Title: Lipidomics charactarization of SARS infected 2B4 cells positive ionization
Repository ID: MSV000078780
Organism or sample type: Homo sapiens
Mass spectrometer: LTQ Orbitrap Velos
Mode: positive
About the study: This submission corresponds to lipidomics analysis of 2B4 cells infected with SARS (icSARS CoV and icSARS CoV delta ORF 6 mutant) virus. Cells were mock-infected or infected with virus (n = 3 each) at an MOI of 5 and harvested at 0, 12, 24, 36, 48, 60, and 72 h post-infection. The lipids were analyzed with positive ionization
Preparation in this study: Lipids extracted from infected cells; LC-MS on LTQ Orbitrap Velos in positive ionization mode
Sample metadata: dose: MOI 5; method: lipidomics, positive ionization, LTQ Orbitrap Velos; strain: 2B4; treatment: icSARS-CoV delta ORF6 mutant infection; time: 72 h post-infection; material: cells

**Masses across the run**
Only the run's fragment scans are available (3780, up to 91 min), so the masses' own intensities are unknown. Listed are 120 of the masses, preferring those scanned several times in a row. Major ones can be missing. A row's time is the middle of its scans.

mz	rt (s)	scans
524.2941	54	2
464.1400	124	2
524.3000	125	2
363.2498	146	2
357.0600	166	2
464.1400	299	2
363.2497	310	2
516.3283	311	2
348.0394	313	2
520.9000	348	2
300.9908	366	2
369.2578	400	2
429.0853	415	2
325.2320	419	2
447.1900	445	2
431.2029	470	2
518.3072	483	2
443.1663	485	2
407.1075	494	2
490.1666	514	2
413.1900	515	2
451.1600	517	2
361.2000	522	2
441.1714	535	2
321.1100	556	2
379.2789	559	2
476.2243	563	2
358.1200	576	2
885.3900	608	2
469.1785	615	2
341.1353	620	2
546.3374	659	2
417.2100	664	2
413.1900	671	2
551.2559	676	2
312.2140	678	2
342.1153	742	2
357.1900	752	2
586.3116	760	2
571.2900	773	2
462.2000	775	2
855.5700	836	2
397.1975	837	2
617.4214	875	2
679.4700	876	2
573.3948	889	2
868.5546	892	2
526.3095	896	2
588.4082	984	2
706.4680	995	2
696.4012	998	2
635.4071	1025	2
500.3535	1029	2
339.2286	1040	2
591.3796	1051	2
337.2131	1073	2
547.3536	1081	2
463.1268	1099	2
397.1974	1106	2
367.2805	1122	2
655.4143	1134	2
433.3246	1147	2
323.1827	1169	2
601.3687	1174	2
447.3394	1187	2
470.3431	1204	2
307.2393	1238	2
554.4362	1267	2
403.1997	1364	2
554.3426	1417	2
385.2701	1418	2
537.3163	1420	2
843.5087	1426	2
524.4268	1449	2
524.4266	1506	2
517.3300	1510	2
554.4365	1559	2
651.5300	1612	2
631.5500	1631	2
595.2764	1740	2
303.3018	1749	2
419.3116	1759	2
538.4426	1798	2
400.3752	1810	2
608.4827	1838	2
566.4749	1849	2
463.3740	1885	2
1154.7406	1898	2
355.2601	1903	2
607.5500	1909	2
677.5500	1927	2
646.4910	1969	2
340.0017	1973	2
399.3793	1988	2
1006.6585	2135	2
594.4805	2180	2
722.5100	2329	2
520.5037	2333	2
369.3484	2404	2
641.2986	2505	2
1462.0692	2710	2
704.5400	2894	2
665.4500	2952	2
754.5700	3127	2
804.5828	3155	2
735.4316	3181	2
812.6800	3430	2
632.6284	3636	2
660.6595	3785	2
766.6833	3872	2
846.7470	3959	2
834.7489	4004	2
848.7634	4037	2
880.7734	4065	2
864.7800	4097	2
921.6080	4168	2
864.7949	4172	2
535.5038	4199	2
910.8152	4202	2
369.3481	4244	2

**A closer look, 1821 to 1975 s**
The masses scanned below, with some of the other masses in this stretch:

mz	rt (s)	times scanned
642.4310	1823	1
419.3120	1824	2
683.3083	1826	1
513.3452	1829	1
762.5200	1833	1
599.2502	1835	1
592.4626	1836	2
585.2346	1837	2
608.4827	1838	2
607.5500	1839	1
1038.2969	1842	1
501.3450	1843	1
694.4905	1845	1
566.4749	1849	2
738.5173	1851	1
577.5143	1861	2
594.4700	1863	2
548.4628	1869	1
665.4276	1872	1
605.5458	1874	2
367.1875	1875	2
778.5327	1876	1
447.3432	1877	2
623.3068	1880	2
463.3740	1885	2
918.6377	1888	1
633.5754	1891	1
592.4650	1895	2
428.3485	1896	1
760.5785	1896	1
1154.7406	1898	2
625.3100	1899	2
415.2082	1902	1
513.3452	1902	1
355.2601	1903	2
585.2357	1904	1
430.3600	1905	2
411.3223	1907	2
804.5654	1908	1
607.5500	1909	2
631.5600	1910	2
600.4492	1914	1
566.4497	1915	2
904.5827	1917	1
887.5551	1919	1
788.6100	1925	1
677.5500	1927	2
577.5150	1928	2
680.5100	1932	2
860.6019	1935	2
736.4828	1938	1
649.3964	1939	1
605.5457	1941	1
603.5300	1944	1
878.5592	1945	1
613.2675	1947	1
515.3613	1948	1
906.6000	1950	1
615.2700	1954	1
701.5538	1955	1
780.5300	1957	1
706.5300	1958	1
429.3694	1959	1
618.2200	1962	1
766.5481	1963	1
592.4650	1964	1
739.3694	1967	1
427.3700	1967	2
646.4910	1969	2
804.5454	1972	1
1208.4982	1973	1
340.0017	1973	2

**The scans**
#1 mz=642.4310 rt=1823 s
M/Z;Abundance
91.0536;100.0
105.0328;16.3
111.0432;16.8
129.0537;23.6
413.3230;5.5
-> Ion C38H60NO7+, likely [M+NH4]+ of C38H56O7; structure open. Estimated probability 0.97.
Ranked candidates for C38H56O7 [M+NH4]+: CCCCCCCCCCCCCCCCCC(=O)OCC(O)C1OC(c2ccccc2)OC2COC(c3ccccc3)OC21 12%; CC(C)CCCCCCCCCCCCCCC(=O)OCC(O)C1OC(c2ccccc2)OC2COC(c3ccccc3)OC21 4%; something else 84%
Annotated peaks: 413.3230 C24H45O5+; 129.0537 C6H9O3+; 111.0432 C6H7O2+; 105.0328 C7H5O+; 91.0536 C7H7+

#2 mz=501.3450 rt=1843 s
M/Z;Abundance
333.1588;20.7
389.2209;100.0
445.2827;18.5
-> Ion C31H50O3P+, likely [M+H]+ of C31H49O3P; structure open. Estimated probability 0.97. Likely class: Benzene and substituted derivatives.
Annotated peaks: 445.2827 C27H42O3P+ loss of C4H8; 389.2209 C23H34O3P+; 333.1588 C19H26O3P+

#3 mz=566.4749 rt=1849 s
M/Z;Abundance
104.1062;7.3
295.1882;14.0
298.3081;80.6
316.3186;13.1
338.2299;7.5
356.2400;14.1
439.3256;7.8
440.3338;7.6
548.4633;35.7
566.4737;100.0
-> Losses from the precursor: H2O to 548.4633. Formula candidates: C34H64NO5+ 0.88. The first would be C34H63NO5 as [M+H]+. Under C34H64NO5+: fragments: 548.4633 C34H62NO4+, 440.3338 C25H46NO5+, 356.2400 C19H34NO5+, 338.2299 C19H32NO4+, 316.3186 C19H42NO2+, 298.3081 C19H40NO+, 295.1882 C17H27O4+, 104.1062 C5H14NO+.

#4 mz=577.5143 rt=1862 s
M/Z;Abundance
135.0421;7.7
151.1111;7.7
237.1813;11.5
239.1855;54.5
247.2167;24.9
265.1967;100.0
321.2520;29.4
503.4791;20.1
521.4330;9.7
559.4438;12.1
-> The ion is C37H69O4+. A better scan would help confirm this.

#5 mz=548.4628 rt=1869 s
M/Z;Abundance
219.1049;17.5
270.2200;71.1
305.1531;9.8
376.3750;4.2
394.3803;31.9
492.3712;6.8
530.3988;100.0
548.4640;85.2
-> Ion formula probably C34H62NO4+. A better scan would help confirm this.

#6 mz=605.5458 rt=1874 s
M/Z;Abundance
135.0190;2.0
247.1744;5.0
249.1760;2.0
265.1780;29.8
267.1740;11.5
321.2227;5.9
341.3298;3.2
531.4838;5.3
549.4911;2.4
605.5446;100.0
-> The ion is C39H73O4+. A better scan would help confirm this.

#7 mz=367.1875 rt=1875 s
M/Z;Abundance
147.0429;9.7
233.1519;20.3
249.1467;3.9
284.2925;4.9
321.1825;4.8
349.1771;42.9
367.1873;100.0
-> The ion is C23H27O4+. Estimated probability 0.99.
Annotated peaks: 367.1873 precursor; 349.1771 C23H25O3+ loss of H2O; 321.1825 C22H25O2+ loss of CH2O2; 249.1467 C15H21O3+; 233.1519 C15H21O2+; 147.0429 C9H7O2+

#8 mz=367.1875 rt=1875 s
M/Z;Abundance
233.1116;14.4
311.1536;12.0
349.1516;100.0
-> The ion is C23H27O4+. A better scan would help confirm this. Much of the strong signal is not assigned to this ion.

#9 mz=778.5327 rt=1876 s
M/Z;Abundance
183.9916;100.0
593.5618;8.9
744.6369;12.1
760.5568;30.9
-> Ion formula probably C44H77NO8P+. A better scan would help confirm this. Estimated probability 0.73.
Annotated peaks: 593.5618 C42H73O+; 183.9916 C7H5O4P+•

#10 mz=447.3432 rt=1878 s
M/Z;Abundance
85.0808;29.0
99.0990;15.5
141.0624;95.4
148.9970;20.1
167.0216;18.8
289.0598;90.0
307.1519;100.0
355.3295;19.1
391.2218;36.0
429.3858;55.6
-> Ion formula probably C28H47O4+. A better scan would help confirm this. Much of the strong signal is not assigned to this ion.

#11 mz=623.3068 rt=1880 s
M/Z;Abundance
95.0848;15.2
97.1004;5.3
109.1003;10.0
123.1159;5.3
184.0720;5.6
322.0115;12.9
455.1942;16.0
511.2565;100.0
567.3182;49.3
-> Low-mass fragments fit 123.1159 C9H15+, 109.1003 C8H13+, 97.1004 C7H13+, 95.0848 C7H11+. Formula candidates: C38H43N2O6+ 0.16.

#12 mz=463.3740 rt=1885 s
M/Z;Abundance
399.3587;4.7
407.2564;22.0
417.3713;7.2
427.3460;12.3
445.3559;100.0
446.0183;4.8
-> The ion is C29H51O4+. A better scan would help confirm this. Much of the strong signal is not assigned to this ion.

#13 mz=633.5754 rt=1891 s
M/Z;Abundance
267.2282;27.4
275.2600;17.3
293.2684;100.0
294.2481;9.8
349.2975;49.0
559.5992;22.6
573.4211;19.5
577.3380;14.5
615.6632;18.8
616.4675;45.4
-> Ion formula probably C41H77O4+. A better scan would help confirm this.

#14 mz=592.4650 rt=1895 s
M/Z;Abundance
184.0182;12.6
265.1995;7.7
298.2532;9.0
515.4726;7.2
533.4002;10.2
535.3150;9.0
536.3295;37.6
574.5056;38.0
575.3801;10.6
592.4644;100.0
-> The ion is C32H67NO6P+. A better scan would help confirm this.

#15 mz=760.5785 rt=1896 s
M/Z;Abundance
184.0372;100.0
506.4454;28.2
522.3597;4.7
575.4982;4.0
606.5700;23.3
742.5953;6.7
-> Likely the lipid PC 34:1 (C42H82NO8P, [M+H]+). A better scan would help confirm this. Estimated probability 0.85.
Annotated peaks: 575.4982 C37H67O4+; 184.0372 C11H6NO2+

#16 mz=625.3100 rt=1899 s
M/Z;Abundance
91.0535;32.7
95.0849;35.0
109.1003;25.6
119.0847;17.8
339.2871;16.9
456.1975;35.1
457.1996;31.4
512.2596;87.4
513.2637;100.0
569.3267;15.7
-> Low-mass fragments fit 119.0847 C9H11+, 109.1003 C8H13+, 95.0849 C7H11+, 91.0535 C7H7+. Often a marker: 91.0535 (benzyl or tropylium); isomers are possible.

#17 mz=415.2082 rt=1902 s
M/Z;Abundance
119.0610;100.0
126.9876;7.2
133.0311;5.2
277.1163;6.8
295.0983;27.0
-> Ion formula probably C24H31O6+. A better scan would help confirm this. Much of the strong signal is not assigned to this ion.

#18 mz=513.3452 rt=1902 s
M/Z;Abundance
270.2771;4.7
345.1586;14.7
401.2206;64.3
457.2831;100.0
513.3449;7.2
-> Ion formula probably C32H50O3P+. Estimated probability 0.72.
Ranked candidates for C32H49O3P [M+H]+: CC(C)COp1oc2c(C(C)(C)C)cc(C(C)(C)C)cc2c2cc(C(C)(C)C)cc(C(C)(C)C)c2o1 12%; CCCCOp1oc2c(C(C)(C)C)cc(C(C)(C)C)cc2c2cc(C(C)(C)C)cc(C(C)(C)C)c2o1 (in silico) 8%; CC(C)COp1oc2c(CC(C)C)cc(CC(C)C)cc2c2cc(CC(C)C)cc(CC(C)C)c2o1 4%; something else 76%
Annotated peaks: 513.3449 precursor; 457.2831 C28H42O3P+ loss of C4H8; 401.2206 C24H34O3P+; 345.1586 C20H26O3P+

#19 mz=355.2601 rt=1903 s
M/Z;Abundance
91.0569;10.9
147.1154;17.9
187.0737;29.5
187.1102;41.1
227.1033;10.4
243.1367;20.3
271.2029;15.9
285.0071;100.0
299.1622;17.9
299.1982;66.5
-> Ion formula probably C24H35O2+. A better scan would help confirm this. Estimated probability 0.74.
Annotated peaks: 299.1982 C20H27O2+ loss of C4H8; 271.2029 C19H27O+ loss of C5H8O; 243.1367 C16H19O2+; 187.1102 C13H15O+; 187.0737 C12H11O2+; 147.1154 C11H15+

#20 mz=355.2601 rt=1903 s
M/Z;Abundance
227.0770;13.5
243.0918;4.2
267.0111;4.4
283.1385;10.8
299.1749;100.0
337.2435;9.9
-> Ion formula probably C24H35O2+. A better scan would help confirm this. Much of the strong signal is not assigned to this ion.

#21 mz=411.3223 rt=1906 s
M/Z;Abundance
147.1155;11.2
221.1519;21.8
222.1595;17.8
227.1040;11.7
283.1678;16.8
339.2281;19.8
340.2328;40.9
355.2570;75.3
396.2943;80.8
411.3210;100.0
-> Ion formula probably C28H43O2+.

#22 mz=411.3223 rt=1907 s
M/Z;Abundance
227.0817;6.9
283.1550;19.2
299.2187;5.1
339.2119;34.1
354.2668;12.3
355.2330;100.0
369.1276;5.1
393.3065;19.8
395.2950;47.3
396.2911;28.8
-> Ion formula probably C28H43O2+. A better scan would help confirm this. Much of the strong signal is not assigned to this ion.

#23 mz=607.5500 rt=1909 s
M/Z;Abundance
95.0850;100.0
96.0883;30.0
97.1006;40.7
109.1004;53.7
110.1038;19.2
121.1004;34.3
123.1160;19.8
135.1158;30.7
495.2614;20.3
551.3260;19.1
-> Low-mass fragments fit 135.1158 C10H15+, 123.1160 C9H15+, 121.1004 C9H13+, 109.1004 C8H13+, 97.1006 C7H13+, 95.0850 C7H11+.

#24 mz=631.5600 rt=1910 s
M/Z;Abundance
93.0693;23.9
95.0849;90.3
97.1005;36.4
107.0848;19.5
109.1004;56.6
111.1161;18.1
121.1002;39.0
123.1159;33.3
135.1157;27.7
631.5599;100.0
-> Ion formula probably C41H75O4+. A better scan would help confirm this. Estimated probability 0.66.
Annotated peaks: 631.5599 precursor; 135.1157 C10H15+; 123.1159 C9H15+; 121.1002 C9H13+; 111.1161 C8H15+; 109.1004 C8H13+; 107.0848 C8H11+; 97.1005 C7H13+; 95.0849 C7H11+; 93.0693 C7H9+

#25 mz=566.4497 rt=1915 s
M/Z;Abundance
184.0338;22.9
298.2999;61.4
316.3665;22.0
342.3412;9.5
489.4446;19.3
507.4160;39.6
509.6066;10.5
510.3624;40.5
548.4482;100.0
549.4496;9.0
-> The ion is C30H65NO6P+. A better scan would help confirm this.

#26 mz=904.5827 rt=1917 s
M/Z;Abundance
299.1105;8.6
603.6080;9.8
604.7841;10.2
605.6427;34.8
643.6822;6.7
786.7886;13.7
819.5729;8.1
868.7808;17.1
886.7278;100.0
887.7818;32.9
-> Ion formula probably C47H87NO13P+. Much of the strong signal is not assigned to this ion.

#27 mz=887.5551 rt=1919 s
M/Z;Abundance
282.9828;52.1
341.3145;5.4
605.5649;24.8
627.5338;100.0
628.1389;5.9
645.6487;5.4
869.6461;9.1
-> Ion formula probably C47H84O13P+. A better scan would help confirm this.

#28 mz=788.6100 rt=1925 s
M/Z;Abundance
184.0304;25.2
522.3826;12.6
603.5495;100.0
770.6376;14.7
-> Ion formula probably C44H87NO8P+.

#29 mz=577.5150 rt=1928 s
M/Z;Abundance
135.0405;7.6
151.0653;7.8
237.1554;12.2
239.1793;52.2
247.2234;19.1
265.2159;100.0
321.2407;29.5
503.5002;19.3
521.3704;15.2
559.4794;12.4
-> The ion is C37H69O4+. A better scan would help confirm this.

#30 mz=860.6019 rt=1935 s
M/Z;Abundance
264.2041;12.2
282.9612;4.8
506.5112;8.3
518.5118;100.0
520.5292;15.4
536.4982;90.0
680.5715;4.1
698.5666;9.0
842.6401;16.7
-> The ion is C46H86NO13+. A better scan would help confirm this.

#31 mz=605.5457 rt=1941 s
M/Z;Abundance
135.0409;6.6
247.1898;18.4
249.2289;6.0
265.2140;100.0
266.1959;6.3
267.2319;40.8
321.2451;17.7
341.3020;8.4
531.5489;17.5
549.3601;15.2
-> Ion formula probably C39H73O4+. A better scan would help confirm this.

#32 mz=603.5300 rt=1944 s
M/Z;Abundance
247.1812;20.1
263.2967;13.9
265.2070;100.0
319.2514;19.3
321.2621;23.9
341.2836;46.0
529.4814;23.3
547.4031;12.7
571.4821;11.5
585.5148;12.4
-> Ion formula probably C39H71O4+. A better scan would help confirm this.

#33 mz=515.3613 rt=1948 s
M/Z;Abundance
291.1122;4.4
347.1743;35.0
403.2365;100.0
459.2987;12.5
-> Tentatively Irgafos 38, CCOP(Oc1c(C)cc(C(C)(C)C)cc1C(C)(C)C)Oc1c(C)cc(C(C)(C)C)cc1C(C)(C)C or a related isomer (C32H51O3P, [M+H]+). Estimated probability 0.52. Likely class: Benzene and substituted derivatives.
Ranked candidates for C32H51O3P [M+H]+: Irgafos 38, CCOP(Oc1c(C)cc(C(C)(C)C)cc1C(C)(C)C)Oc1c(C)cc(C(C)(C)C)cc1C(C)(C)C 21%; CCCCOP(Oc1ccc(C(C)(C)C)cc1C(C)(C)C)Oc1ccc(C(C)(C)C)cc1C(C)(C)C (in silico) 7%; tert-butyl bis(2,4-ditert-butylphenyl) phosphite, CC(C)(C)OP(Oc1ccc(C(C)(C)C)cc1C(C)(C)C)Oc1ccc(C(C)(C)C)cc1C(C)(C)C 7%; something else 65%
Annotated peaks: 459.2987 C28H44O3P+ loss of C4H8; 403.2365 C24H36O3P+; 347.1743 C20H28O3P+; 291.1122 C16H20O3P+

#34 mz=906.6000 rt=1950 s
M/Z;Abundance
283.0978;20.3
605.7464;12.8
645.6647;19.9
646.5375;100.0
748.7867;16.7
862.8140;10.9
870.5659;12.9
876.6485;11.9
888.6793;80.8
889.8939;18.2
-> Ion formula probably C47H89NO13P+.

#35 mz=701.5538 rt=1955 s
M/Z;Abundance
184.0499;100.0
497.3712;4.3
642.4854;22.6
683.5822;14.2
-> Ion C39H78N2O6P+, likely [M+H]+ of C39H77N2O6P; structure open. Estimated probability 0.84. Likely class: Sphingolipids.
Annotated peaks: 497.3712 C29H54O4P+

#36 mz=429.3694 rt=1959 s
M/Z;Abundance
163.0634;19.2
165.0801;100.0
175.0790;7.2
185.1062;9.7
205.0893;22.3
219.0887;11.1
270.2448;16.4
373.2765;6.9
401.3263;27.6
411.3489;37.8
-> Ion formula probably C29H49O2+. A better scan would help confirm this. Much of the strong signal is not assigned to this ion.

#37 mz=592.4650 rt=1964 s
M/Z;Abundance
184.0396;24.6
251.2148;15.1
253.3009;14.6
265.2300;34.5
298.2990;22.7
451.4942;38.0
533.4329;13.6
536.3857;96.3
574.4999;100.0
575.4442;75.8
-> The ion is C32H67NO6P+. A better scan would help confirm this.

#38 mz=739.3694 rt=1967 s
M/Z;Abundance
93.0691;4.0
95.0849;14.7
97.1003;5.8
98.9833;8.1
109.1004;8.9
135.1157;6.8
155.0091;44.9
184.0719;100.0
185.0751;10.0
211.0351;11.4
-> Low-mass fragments fit 135.1157 C10H15+, 109.1004 C8H13+, 97.1003 C7H13+, 95.0849 C7H11+.

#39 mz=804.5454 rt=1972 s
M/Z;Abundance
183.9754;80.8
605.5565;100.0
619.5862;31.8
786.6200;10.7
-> Ion formula probably C46H79NO8P+. A better scan would help confirm this.

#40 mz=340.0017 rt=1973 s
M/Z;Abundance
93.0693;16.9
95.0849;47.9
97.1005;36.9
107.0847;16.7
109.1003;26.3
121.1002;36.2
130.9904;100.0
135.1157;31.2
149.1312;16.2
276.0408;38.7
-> Low-mass fragments fit 135.1157 C10H15+, 121.1002 C9H13+, 109.1003 C8H13+, 107.0847 C8H11+, 97.1005 C7H13+, 95.0849 C7H11+, 93.0693 C7H9+.

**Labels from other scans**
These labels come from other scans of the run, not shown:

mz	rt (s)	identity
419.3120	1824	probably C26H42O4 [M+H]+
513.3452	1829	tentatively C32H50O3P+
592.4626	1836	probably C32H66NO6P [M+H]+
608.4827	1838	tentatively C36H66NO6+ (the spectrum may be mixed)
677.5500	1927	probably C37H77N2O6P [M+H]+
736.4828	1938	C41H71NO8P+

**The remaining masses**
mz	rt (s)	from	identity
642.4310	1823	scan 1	probably C38H56O7 [M+NH4]+
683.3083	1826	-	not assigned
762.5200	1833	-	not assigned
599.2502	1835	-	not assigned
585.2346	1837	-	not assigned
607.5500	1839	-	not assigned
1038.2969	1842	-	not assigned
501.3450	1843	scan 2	probably C31H49O3P [M+H]+
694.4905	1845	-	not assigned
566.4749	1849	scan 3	not assigned
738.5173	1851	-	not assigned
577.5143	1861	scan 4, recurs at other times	probably C37H69O4+ (perhaps background, or a peak's tail)
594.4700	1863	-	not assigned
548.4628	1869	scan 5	tentatively C34H62NO4+
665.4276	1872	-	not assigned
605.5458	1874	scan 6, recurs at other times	probably C39H73O4+ (perhaps background, or a peak's tail)
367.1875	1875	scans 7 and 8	C23H27O4+
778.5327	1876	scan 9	tentatively C44H77NO8P+
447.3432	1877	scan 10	tentatively C28H47O4+ (the spectrum may be mixed)
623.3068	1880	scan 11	not assigned
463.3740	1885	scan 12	probably C29H51O4+ (the spectrum may be mixed)
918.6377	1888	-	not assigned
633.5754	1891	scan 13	tentatively C41H77O4+
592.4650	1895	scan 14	probably C32H67NO6P+
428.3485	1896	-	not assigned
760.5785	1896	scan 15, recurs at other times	likely PC 34:1, C42H82NO8P [M+H]+ (perhaps background, or a peak's tail)
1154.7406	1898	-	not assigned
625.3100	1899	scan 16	not assigned
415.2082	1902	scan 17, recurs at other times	tentatively C24H31O6+ (the spectrum may be mixed) (perhaps background, or a peak's tail)
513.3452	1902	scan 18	tentatively C32H50O3P+
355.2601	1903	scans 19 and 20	tentatively C24H35O2+
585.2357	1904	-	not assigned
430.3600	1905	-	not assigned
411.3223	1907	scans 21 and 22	tentatively C28H43O2+
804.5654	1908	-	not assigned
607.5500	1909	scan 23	not assigned
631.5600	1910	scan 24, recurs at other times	tentatively C41H75O4+ (perhaps background, or a peak's tail)
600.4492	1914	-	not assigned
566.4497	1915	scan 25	probably C30H65NO6P+
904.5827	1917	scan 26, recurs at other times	tentatively C47H87NO13P+ (the spectrum may be mixed) (perhaps background, or a peak's tail)
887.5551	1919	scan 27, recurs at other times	tentatively C47H84O13P+ (perhaps background, or a peak's tail)
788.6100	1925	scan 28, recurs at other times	tentatively C44H87NO8P+ (perhaps background, or a peak's tail)
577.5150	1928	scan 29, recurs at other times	probably C37H69O4+ (perhaps background, or a peak's tail)
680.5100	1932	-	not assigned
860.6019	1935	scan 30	probably C46H86NO13+
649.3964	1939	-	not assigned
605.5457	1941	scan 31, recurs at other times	tentatively C39H73O4+ (perhaps background, or a peak's tail)
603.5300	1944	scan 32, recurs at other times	tentatively C39H71O4+ (perhaps background, or a peak's tail)
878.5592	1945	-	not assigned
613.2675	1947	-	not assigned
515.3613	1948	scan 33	tentatively Irgafos 38 or an isomer, C32H51O3P [M+H]+, usually a lab contaminant
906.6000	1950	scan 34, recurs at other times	tentatively C47H89NO13P+ (perhaps background, or a peak's tail)
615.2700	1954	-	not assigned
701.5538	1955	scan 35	probably C39H77N2O6P [M+H]+
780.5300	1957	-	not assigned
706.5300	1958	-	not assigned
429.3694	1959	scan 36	tentatively C29H49O2+ (the spectrum may be mixed)
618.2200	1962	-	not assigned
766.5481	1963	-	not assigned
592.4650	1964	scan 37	probably C32H67NO6P+
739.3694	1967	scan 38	not assigned
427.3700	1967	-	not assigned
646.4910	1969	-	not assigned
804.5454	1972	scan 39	tentatively C46H79NO8P+
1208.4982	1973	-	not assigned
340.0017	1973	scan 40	not assigned